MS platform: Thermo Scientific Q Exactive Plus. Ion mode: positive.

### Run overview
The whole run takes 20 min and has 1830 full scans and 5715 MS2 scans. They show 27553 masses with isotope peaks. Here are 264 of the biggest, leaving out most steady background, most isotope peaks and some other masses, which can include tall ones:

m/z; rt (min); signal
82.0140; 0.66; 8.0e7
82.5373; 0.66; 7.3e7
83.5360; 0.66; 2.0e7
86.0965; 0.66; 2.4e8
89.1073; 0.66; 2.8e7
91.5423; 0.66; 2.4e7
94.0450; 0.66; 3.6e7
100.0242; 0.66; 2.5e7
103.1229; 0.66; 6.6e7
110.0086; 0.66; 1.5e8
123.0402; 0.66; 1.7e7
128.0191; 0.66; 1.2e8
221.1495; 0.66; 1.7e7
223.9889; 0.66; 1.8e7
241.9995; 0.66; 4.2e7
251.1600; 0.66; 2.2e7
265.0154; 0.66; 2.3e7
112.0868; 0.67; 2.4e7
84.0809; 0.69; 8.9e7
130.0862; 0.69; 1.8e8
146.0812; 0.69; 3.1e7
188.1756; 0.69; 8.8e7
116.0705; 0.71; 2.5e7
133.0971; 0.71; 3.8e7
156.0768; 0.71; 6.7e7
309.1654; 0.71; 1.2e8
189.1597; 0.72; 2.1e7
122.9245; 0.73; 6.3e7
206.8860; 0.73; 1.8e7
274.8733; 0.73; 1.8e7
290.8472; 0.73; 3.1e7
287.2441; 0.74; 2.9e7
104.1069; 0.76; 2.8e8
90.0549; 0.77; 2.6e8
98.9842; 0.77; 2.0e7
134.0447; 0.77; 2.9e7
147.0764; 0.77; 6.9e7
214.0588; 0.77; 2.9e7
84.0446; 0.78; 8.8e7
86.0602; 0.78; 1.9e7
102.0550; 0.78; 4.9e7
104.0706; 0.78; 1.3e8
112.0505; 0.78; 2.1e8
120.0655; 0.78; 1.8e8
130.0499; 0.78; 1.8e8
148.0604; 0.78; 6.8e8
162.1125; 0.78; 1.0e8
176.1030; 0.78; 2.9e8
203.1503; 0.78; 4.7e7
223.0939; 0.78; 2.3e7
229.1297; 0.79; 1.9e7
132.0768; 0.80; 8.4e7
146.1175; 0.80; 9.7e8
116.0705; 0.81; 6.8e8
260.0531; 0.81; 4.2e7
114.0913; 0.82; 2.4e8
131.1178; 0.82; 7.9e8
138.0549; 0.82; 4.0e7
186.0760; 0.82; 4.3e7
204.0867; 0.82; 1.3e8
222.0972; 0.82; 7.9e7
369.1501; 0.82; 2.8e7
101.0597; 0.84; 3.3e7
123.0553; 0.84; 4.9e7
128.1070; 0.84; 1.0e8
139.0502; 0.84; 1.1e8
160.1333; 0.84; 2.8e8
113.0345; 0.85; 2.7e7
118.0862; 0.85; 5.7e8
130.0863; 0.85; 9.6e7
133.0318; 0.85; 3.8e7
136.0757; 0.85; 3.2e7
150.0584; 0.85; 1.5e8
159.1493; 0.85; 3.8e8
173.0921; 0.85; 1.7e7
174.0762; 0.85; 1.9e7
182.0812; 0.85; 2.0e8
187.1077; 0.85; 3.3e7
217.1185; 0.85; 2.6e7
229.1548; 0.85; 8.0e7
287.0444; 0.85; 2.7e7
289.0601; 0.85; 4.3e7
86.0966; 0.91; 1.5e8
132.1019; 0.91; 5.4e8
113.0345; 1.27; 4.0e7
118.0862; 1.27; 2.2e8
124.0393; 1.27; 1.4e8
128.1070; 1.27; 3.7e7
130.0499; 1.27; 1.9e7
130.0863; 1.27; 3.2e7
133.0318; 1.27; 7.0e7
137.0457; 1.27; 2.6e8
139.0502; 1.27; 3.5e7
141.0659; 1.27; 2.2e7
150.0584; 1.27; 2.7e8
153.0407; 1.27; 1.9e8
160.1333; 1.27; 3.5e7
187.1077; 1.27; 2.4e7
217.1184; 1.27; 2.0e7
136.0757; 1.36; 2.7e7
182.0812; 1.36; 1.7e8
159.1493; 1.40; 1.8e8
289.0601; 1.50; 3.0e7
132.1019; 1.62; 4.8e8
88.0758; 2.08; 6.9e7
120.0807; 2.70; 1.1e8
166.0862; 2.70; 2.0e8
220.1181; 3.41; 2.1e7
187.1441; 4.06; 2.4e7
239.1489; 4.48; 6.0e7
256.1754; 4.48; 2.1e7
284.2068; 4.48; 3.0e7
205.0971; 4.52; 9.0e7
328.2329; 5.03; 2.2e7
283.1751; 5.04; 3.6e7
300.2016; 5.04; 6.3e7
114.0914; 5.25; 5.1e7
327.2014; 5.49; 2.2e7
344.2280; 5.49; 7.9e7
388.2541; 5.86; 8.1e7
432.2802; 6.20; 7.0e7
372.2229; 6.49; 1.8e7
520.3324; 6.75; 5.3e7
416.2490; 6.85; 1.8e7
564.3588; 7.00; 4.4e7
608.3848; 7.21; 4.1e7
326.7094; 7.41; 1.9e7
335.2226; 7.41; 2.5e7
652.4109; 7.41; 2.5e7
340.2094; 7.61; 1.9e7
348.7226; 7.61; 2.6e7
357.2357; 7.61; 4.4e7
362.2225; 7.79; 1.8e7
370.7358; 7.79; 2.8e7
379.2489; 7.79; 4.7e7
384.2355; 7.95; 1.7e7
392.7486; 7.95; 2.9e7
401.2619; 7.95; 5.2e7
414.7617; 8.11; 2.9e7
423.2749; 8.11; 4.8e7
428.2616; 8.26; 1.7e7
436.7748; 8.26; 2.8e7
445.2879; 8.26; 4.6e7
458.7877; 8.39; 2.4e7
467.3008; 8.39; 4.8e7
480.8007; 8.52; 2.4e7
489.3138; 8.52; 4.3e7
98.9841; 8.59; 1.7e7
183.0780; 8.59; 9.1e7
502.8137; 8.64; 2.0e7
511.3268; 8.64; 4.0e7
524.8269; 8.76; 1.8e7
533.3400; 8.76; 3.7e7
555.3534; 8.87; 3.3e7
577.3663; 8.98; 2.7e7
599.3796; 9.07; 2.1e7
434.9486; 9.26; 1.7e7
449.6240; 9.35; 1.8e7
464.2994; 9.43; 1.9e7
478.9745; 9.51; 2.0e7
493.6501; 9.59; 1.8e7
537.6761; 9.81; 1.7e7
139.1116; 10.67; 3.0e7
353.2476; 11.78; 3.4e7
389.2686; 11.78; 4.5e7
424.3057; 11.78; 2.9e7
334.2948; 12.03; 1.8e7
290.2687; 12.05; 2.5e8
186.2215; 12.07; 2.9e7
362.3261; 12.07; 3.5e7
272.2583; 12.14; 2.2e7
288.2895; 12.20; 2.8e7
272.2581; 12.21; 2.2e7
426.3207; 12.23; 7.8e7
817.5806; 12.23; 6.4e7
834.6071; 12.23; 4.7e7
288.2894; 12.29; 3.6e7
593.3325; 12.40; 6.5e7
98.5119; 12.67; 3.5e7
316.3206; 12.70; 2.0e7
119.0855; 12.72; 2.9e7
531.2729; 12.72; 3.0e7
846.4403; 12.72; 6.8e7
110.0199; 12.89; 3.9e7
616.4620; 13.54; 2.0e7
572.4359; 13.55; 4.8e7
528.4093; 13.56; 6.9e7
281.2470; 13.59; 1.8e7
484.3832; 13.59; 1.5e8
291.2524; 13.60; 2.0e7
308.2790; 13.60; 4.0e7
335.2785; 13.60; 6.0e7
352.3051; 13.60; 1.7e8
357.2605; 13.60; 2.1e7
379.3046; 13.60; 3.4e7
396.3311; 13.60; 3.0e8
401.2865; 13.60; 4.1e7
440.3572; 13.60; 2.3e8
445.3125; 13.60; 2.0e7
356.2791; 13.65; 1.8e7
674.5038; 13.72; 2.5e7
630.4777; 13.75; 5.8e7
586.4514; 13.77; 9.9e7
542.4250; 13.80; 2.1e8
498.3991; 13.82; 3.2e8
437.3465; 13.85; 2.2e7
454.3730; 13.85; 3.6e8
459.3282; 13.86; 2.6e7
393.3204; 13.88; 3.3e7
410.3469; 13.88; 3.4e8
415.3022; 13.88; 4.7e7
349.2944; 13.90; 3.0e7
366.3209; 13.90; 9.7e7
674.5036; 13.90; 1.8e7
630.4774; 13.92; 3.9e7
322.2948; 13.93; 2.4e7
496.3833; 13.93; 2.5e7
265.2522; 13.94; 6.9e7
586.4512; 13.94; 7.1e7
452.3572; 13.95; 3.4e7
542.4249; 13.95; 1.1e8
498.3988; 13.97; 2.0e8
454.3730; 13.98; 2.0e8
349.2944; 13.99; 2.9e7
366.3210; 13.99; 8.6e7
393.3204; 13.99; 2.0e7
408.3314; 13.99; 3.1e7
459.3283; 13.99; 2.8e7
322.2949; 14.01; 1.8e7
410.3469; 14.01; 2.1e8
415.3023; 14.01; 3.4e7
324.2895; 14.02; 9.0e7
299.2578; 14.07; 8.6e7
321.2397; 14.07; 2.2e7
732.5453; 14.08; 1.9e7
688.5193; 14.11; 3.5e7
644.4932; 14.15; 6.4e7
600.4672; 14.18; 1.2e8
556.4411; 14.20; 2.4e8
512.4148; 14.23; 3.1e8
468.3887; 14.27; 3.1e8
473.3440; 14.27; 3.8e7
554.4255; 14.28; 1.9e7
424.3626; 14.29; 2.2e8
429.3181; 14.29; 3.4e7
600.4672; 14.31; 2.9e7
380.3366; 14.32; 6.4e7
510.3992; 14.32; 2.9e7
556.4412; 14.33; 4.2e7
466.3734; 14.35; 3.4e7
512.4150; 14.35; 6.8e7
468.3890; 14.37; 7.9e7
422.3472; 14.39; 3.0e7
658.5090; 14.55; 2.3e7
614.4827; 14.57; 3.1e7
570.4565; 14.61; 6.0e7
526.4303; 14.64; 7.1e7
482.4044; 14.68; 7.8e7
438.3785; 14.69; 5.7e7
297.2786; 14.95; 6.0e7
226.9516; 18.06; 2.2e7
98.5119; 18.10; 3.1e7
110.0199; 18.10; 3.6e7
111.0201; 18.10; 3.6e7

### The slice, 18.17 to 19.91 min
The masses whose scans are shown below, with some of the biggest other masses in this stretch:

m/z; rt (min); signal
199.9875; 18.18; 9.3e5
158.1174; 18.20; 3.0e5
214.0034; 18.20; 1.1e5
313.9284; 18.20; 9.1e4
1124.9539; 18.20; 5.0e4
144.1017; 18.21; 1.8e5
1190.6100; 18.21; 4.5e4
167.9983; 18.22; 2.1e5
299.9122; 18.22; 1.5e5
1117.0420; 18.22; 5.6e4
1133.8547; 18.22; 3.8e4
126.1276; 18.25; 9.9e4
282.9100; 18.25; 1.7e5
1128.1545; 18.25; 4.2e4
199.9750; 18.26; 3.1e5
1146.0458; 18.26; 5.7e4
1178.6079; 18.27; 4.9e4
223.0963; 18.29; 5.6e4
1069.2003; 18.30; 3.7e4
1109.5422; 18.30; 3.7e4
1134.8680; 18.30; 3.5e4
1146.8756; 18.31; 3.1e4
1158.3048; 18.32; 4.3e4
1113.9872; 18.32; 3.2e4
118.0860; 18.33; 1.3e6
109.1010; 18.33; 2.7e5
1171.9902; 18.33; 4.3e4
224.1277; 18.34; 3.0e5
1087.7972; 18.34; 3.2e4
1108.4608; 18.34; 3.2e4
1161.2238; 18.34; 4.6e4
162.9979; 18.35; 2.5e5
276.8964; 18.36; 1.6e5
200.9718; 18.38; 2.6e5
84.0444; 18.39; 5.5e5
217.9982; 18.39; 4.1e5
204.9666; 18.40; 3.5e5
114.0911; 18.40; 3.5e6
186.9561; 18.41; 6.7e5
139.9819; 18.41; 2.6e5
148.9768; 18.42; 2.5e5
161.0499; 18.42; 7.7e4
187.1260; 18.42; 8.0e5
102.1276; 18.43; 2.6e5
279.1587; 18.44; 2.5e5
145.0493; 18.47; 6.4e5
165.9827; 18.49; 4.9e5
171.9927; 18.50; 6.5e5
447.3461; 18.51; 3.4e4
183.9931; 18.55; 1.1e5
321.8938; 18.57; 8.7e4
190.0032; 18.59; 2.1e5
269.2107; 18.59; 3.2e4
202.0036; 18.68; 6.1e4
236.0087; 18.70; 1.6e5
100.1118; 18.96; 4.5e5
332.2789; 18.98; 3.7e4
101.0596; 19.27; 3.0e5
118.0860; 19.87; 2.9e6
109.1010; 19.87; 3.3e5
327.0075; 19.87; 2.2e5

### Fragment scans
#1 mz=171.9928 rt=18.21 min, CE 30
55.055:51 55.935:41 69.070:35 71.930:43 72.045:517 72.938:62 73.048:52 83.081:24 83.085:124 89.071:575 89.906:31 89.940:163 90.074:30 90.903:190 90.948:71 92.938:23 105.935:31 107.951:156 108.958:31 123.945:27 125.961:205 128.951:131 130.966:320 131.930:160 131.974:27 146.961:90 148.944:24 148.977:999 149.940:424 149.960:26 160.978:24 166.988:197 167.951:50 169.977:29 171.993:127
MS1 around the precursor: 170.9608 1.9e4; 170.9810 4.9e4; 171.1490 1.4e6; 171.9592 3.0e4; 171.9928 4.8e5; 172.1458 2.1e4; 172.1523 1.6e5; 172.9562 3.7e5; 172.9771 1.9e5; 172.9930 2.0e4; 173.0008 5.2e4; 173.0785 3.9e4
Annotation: Reads as inorganic or metal-containing ion.

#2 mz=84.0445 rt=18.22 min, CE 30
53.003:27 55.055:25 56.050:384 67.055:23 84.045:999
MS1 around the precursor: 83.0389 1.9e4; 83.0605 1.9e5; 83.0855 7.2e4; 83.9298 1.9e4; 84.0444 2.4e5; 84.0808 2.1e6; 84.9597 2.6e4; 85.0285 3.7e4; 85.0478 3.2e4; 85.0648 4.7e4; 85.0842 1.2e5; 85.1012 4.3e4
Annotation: Assigned product ions: 56.050 C3H6N+, 53.003 C3HO+. Ion C4H6NO+, likely [M+H]+ of C4H5NO; structure open. The spectrum may be mixed.

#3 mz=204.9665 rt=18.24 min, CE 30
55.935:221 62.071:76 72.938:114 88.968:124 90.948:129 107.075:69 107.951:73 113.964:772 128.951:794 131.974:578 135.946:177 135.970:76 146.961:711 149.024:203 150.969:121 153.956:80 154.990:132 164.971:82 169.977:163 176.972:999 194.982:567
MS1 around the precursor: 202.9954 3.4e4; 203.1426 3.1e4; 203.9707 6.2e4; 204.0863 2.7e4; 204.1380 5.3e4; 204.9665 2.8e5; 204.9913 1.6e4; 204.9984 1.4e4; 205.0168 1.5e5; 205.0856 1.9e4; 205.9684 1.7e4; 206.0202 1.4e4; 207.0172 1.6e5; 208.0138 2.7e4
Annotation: Reads as inorganic or metal-containing ion.

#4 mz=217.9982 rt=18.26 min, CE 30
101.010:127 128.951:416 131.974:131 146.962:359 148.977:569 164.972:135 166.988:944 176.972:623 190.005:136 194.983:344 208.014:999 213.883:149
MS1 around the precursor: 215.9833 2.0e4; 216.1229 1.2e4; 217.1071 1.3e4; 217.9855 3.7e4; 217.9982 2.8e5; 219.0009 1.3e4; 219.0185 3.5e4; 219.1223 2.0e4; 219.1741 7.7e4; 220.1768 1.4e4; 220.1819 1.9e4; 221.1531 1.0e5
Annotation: Reads as inorganic or metal-containing ion.

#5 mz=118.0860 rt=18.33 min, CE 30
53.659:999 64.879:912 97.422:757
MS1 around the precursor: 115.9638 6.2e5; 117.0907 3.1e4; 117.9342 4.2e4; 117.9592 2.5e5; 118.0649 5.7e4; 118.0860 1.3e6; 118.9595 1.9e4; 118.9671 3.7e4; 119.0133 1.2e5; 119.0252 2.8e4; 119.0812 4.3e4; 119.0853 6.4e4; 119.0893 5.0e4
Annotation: Composition C5H12NO2+; not identified further. A better scan would help confirm this. Some main peaks are unassigned, so the spectrum may be mixed.

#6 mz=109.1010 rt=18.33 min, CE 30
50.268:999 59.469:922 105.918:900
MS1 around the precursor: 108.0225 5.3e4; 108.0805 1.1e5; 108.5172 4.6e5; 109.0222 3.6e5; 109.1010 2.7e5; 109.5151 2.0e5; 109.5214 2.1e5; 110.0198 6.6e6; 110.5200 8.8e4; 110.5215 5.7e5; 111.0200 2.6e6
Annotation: Composition C8H13+; not identified further. May be an in-source fragment. Some main peaks are unassigned, so the spectrum may be mixed. The spectrum may be mixed.

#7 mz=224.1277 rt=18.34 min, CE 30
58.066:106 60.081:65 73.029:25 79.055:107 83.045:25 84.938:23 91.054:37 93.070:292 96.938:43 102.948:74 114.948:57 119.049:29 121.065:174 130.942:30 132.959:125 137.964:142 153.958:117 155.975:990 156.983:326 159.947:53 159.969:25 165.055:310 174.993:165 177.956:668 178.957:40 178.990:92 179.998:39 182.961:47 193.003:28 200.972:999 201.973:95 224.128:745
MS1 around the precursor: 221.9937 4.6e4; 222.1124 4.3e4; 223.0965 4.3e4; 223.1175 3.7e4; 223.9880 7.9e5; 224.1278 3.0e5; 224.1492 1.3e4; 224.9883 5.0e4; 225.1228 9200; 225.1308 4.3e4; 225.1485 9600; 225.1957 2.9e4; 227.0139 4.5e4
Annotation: Ion formula probably C12H18NO3+. A better scan would help confirm this. Some main peaks are unassigned, so the spectrum may be mixed. The spectrum may be mixed.

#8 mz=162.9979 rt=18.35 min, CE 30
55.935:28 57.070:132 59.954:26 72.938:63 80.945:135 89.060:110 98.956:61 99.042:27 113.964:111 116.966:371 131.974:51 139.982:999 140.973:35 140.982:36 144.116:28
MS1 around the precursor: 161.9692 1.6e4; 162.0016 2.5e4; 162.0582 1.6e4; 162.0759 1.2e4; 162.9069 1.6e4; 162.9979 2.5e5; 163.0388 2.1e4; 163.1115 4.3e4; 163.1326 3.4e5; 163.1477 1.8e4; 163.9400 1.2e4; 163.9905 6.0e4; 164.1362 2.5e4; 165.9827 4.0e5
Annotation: Reads as inorganic or metal-containing ion. The spectrum may be mixed.

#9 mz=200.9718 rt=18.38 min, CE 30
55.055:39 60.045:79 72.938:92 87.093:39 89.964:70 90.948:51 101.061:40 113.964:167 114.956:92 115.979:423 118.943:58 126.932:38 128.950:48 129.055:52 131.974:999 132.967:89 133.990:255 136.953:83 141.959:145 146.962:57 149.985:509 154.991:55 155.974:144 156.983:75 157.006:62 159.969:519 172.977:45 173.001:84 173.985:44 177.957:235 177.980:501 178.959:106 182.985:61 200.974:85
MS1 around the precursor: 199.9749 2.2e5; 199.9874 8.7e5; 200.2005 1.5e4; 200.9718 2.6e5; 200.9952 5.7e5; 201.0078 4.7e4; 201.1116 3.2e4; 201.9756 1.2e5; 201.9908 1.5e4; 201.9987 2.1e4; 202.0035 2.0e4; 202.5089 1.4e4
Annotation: Reads as inorganic or metal-containing ion. The spectrum may be mixed.

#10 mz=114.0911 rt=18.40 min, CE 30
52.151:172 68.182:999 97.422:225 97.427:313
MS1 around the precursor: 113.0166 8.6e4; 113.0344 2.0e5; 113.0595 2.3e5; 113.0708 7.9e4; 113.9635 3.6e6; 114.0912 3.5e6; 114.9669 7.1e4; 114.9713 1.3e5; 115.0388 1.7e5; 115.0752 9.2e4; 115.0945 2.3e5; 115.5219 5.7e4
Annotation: Ion formula probably C6H12NO+. This ion alone may not settle the call. Some main peaks are unassigned, so the spectrum may be mixed. The spectrum may be mixed.

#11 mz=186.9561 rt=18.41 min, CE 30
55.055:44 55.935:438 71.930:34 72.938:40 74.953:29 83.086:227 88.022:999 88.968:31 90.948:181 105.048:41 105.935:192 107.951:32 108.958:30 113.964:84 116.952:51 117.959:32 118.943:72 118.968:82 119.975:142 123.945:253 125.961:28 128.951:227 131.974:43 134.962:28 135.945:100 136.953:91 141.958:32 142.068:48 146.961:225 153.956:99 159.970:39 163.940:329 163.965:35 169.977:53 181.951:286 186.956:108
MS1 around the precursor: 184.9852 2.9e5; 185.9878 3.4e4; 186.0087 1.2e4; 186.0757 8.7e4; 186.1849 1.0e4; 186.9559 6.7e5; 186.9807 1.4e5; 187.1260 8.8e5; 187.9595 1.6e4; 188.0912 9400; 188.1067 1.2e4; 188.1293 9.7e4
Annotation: Reads as inorganic or metal-containing ion. The spectrum may be mixed.

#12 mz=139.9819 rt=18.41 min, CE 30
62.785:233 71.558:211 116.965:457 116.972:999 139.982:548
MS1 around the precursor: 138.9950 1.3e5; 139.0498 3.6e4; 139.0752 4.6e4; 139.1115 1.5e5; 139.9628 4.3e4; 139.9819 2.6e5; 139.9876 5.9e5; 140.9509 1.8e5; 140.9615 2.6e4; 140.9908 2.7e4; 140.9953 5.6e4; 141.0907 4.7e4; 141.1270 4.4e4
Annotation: Reads as inorganic or metal-containing ion. A better scan would help confirm this. The spectrum may be mixed.

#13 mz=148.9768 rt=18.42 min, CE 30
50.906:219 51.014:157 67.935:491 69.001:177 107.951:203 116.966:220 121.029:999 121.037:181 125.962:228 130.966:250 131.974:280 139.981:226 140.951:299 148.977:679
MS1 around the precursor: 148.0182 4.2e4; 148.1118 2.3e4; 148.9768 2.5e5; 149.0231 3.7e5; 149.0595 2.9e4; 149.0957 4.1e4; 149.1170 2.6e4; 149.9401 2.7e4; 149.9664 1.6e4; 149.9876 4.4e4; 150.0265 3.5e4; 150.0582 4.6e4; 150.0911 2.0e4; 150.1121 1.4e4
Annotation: Reads as inorganic or metal-containing ion. The spectrum may be mixed.

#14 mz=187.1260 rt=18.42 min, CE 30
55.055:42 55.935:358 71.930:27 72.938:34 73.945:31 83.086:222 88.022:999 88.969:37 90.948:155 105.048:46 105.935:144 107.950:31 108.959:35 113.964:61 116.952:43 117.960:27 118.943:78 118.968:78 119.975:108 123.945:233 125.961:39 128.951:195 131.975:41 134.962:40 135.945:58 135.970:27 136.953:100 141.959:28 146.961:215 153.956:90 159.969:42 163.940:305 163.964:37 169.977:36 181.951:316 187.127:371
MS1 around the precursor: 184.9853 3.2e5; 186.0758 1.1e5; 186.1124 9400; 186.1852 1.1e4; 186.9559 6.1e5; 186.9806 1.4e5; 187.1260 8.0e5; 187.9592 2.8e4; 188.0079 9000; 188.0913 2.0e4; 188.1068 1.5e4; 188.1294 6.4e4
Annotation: Composition C9H19N2S+; not identified further. A better scan would help confirm this. Some main peaks are unassigned, so the spectrum may be mixed.

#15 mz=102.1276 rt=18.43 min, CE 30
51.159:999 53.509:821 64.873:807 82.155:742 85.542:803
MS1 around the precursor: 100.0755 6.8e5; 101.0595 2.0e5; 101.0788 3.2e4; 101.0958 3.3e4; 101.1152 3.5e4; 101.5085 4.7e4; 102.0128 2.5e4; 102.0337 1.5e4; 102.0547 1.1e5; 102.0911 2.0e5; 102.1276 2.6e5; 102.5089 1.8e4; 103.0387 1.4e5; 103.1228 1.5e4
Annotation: Ion formula probably C6H16N+. A better scan would help confirm this. Some main peaks are unassigned, so the spectrum may be mixed. The spectrum may be mixed.

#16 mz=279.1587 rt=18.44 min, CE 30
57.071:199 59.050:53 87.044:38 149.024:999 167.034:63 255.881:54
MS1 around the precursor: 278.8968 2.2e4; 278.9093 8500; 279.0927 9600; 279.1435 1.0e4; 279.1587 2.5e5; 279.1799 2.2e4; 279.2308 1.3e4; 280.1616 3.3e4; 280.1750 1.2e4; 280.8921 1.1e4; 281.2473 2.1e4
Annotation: Assigned ions: 167.034 C8H7O4+, 149.024 C8H5O3+, 59.050 C3H7O+, 57.071 C4H9+. Tentatively MEHP, CCCCC(CC)COC(=O)c1ccccc1C(=O)O or a related isomer (C16H22O4, [M+H]+).
Candidates for C16H22O4 [M+H]+, with the chance of each:
MEHP, CCCCC(CC)COC(=O)c1ccccc1C(=O)O 0.34
Octyl hydrogen phthalate, CCCCCCCCOC(=O)c1ccccc1C(=O)O 0.04
something else 0.62

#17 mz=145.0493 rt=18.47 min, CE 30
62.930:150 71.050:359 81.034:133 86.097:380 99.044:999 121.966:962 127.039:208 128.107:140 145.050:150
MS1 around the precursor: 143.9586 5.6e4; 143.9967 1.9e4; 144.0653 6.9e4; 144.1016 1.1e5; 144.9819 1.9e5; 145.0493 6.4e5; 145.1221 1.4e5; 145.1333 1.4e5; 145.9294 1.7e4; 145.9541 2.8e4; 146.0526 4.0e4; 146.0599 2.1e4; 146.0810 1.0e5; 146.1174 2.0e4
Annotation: Neutral losses: H2O to 127.039, CH2O2 to 99.044, CH2O2 + H2O to 81.034, C2H2O3 to 71.050. By mass alone: 127.039 C6H7O3+, 99.044 C5H7O2+, 81.034 C5H5O+, 71.050 C4H7O+.

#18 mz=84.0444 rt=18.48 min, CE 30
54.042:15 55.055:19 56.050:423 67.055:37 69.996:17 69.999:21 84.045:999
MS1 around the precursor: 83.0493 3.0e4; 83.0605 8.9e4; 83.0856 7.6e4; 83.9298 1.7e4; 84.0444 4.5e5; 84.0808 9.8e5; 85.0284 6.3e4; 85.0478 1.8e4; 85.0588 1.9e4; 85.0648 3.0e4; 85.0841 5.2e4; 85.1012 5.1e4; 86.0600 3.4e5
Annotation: Ion C4H6NO+, likely [M+H]+ of C4H5NO; structure open. The spectrum may be mixed.

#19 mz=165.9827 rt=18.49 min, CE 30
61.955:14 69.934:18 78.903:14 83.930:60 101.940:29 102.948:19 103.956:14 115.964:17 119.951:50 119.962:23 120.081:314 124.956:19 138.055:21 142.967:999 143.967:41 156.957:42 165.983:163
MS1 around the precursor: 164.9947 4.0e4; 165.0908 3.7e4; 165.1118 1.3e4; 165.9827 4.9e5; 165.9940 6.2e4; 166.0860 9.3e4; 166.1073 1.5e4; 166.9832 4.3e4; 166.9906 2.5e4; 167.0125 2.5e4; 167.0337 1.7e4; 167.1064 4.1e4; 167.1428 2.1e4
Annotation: Reads as inorganic or metal-containing ion.

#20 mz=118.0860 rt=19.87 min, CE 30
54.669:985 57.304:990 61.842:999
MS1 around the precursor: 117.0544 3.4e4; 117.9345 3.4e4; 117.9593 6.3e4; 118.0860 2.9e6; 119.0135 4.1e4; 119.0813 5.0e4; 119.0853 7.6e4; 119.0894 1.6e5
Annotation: Ion formula probably C5H12NO2+. A better scan would help confirm this. Some main peaks are unassigned, so the spectrum may be mixed.

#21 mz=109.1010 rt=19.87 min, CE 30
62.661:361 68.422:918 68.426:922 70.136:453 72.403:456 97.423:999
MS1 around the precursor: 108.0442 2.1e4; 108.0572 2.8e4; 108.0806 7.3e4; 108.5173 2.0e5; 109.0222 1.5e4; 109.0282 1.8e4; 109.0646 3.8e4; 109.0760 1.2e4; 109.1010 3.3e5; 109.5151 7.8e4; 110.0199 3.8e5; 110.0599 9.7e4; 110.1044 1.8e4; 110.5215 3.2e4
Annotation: Ion formula probably C8H13+. May be an in-source fragment. Some main peaks are unassigned, so the spectrum may be mixed. The spectrum may be mixed.

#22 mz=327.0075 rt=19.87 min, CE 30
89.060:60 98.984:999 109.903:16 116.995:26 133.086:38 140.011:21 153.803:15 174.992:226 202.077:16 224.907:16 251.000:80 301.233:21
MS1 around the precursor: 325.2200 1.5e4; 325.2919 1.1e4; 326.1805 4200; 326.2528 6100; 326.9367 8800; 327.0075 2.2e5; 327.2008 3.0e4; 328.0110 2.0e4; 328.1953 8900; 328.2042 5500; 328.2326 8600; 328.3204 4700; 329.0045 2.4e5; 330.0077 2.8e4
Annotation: Ion formula probably C9H19Cl3O4P+.
Candidates for C9H18Cl3O4P [M+H]+, with the chance of each:
Tris(2-chloropropyl) phosphate, CC(Cl)COP(=O)(OCC(C)Cl)OCC(C)Cl 0.19
Tris(1-chloro-2-propyl)phosphate, CC(CCl)OP(=O)(OC(C)CCl)OC(C)CCl 0.17
bis(1-chloropropan-2-yl) 2-chloropropyl phosphate, CC(Cl)COP(=O)(OC(C)CCl)OC(C)CCl 0.06
1-chloropropan-2-yl bis(2-chloropropyl) phosphate, CC(Cl)COP(=O)(OCC(C)Cl)OC(C)CCl 0.04
Tris(3-chloropropyl) phosphate, O=P(OCCCCl)(OCCCCl)OCCCCl 0.04
something else 0.50

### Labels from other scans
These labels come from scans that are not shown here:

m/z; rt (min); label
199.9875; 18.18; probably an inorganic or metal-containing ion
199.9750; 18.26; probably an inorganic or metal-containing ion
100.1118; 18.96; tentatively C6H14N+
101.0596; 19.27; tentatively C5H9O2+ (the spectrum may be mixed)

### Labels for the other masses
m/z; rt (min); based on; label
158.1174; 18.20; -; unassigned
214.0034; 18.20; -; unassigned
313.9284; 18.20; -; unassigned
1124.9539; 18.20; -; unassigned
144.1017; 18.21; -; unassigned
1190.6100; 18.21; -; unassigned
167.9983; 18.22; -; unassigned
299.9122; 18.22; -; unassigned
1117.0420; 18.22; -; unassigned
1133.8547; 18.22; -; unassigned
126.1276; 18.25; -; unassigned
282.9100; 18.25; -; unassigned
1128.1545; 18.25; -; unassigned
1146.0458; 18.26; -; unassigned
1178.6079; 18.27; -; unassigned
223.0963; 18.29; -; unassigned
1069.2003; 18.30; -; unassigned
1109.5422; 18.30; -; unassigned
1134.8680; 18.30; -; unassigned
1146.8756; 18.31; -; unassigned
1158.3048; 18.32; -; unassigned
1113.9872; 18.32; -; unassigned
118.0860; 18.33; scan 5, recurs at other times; probably C5H12NO2+ (the spectrum may be mixed) (perhaps background, or a peak's tail)
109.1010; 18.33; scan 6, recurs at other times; probably C8H13+ (the spectrum may be mixed) (perhaps background, or a peak's tail)
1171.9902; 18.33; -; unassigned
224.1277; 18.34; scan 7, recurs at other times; tentatively C12H18NO3+ (the spectrum may be mixed) (perhaps background, or a peak's tail)
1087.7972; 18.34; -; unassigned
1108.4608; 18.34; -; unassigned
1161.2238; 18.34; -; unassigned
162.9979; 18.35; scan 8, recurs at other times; probably an inorganic or metal-containing ion (perhaps background, or a peak's tail)
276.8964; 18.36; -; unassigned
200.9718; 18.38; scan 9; probably an inorganic or metal-containing ion
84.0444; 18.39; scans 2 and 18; probably C4H5NO [M+H]+ (the spectrum may be mixed)
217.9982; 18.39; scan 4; probably an inorganic or metal-containing ion
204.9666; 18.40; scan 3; probably an inorganic or metal-containing ion
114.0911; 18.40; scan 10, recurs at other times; tentatively C6H12NO+ (the spectrum may be mixed) (perhaps background, or a peak's tail)
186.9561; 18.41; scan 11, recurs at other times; probably an inorganic or metal-containing ion (perhaps background, or a peak's tail)
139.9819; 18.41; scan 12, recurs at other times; probably an inorganic or metal-containing ion (perhaps background, or a peak's tail)
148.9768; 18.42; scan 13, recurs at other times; probably an inorganic or metal-containing ion (perhaps background, or a peak's tail)
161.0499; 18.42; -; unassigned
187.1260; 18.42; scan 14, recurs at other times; probably C9H19N2S+ (the spectrum may be mixed) (perhaps background, or a peak's tail)
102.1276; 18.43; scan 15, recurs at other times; tentatively C6H16N+ (the spectrum may be mixed) (perhaps background, or a peak's tail)
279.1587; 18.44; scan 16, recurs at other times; tentatively MEHP or an isomer, C16H22O4 [M+H]+, usually a lab contaminant (perhaps background, or a peak's tail)
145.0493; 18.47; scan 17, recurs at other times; unassigned (perhaps background, or a peak's tail)
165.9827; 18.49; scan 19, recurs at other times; probably an inorganic or metal-containing ion (perhaps background, or a peak's tail)
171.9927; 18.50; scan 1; probably an inorganic or metal-containing ion
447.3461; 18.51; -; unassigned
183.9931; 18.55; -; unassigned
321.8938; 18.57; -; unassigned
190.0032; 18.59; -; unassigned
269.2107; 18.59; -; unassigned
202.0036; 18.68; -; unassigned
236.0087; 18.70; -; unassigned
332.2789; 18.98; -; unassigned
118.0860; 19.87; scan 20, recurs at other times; tentatively C5H12NO2+ (the spectrum may be mixed) (perhaps background, or a peak's tail)
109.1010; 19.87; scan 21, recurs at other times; tentatively C8H13+ (the spectrum may be mixed) (perhaps background, or a peak's tail)
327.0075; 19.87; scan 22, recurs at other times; tentatively C9H19Cl3O4P+ (perhaps background, or a peak's tail)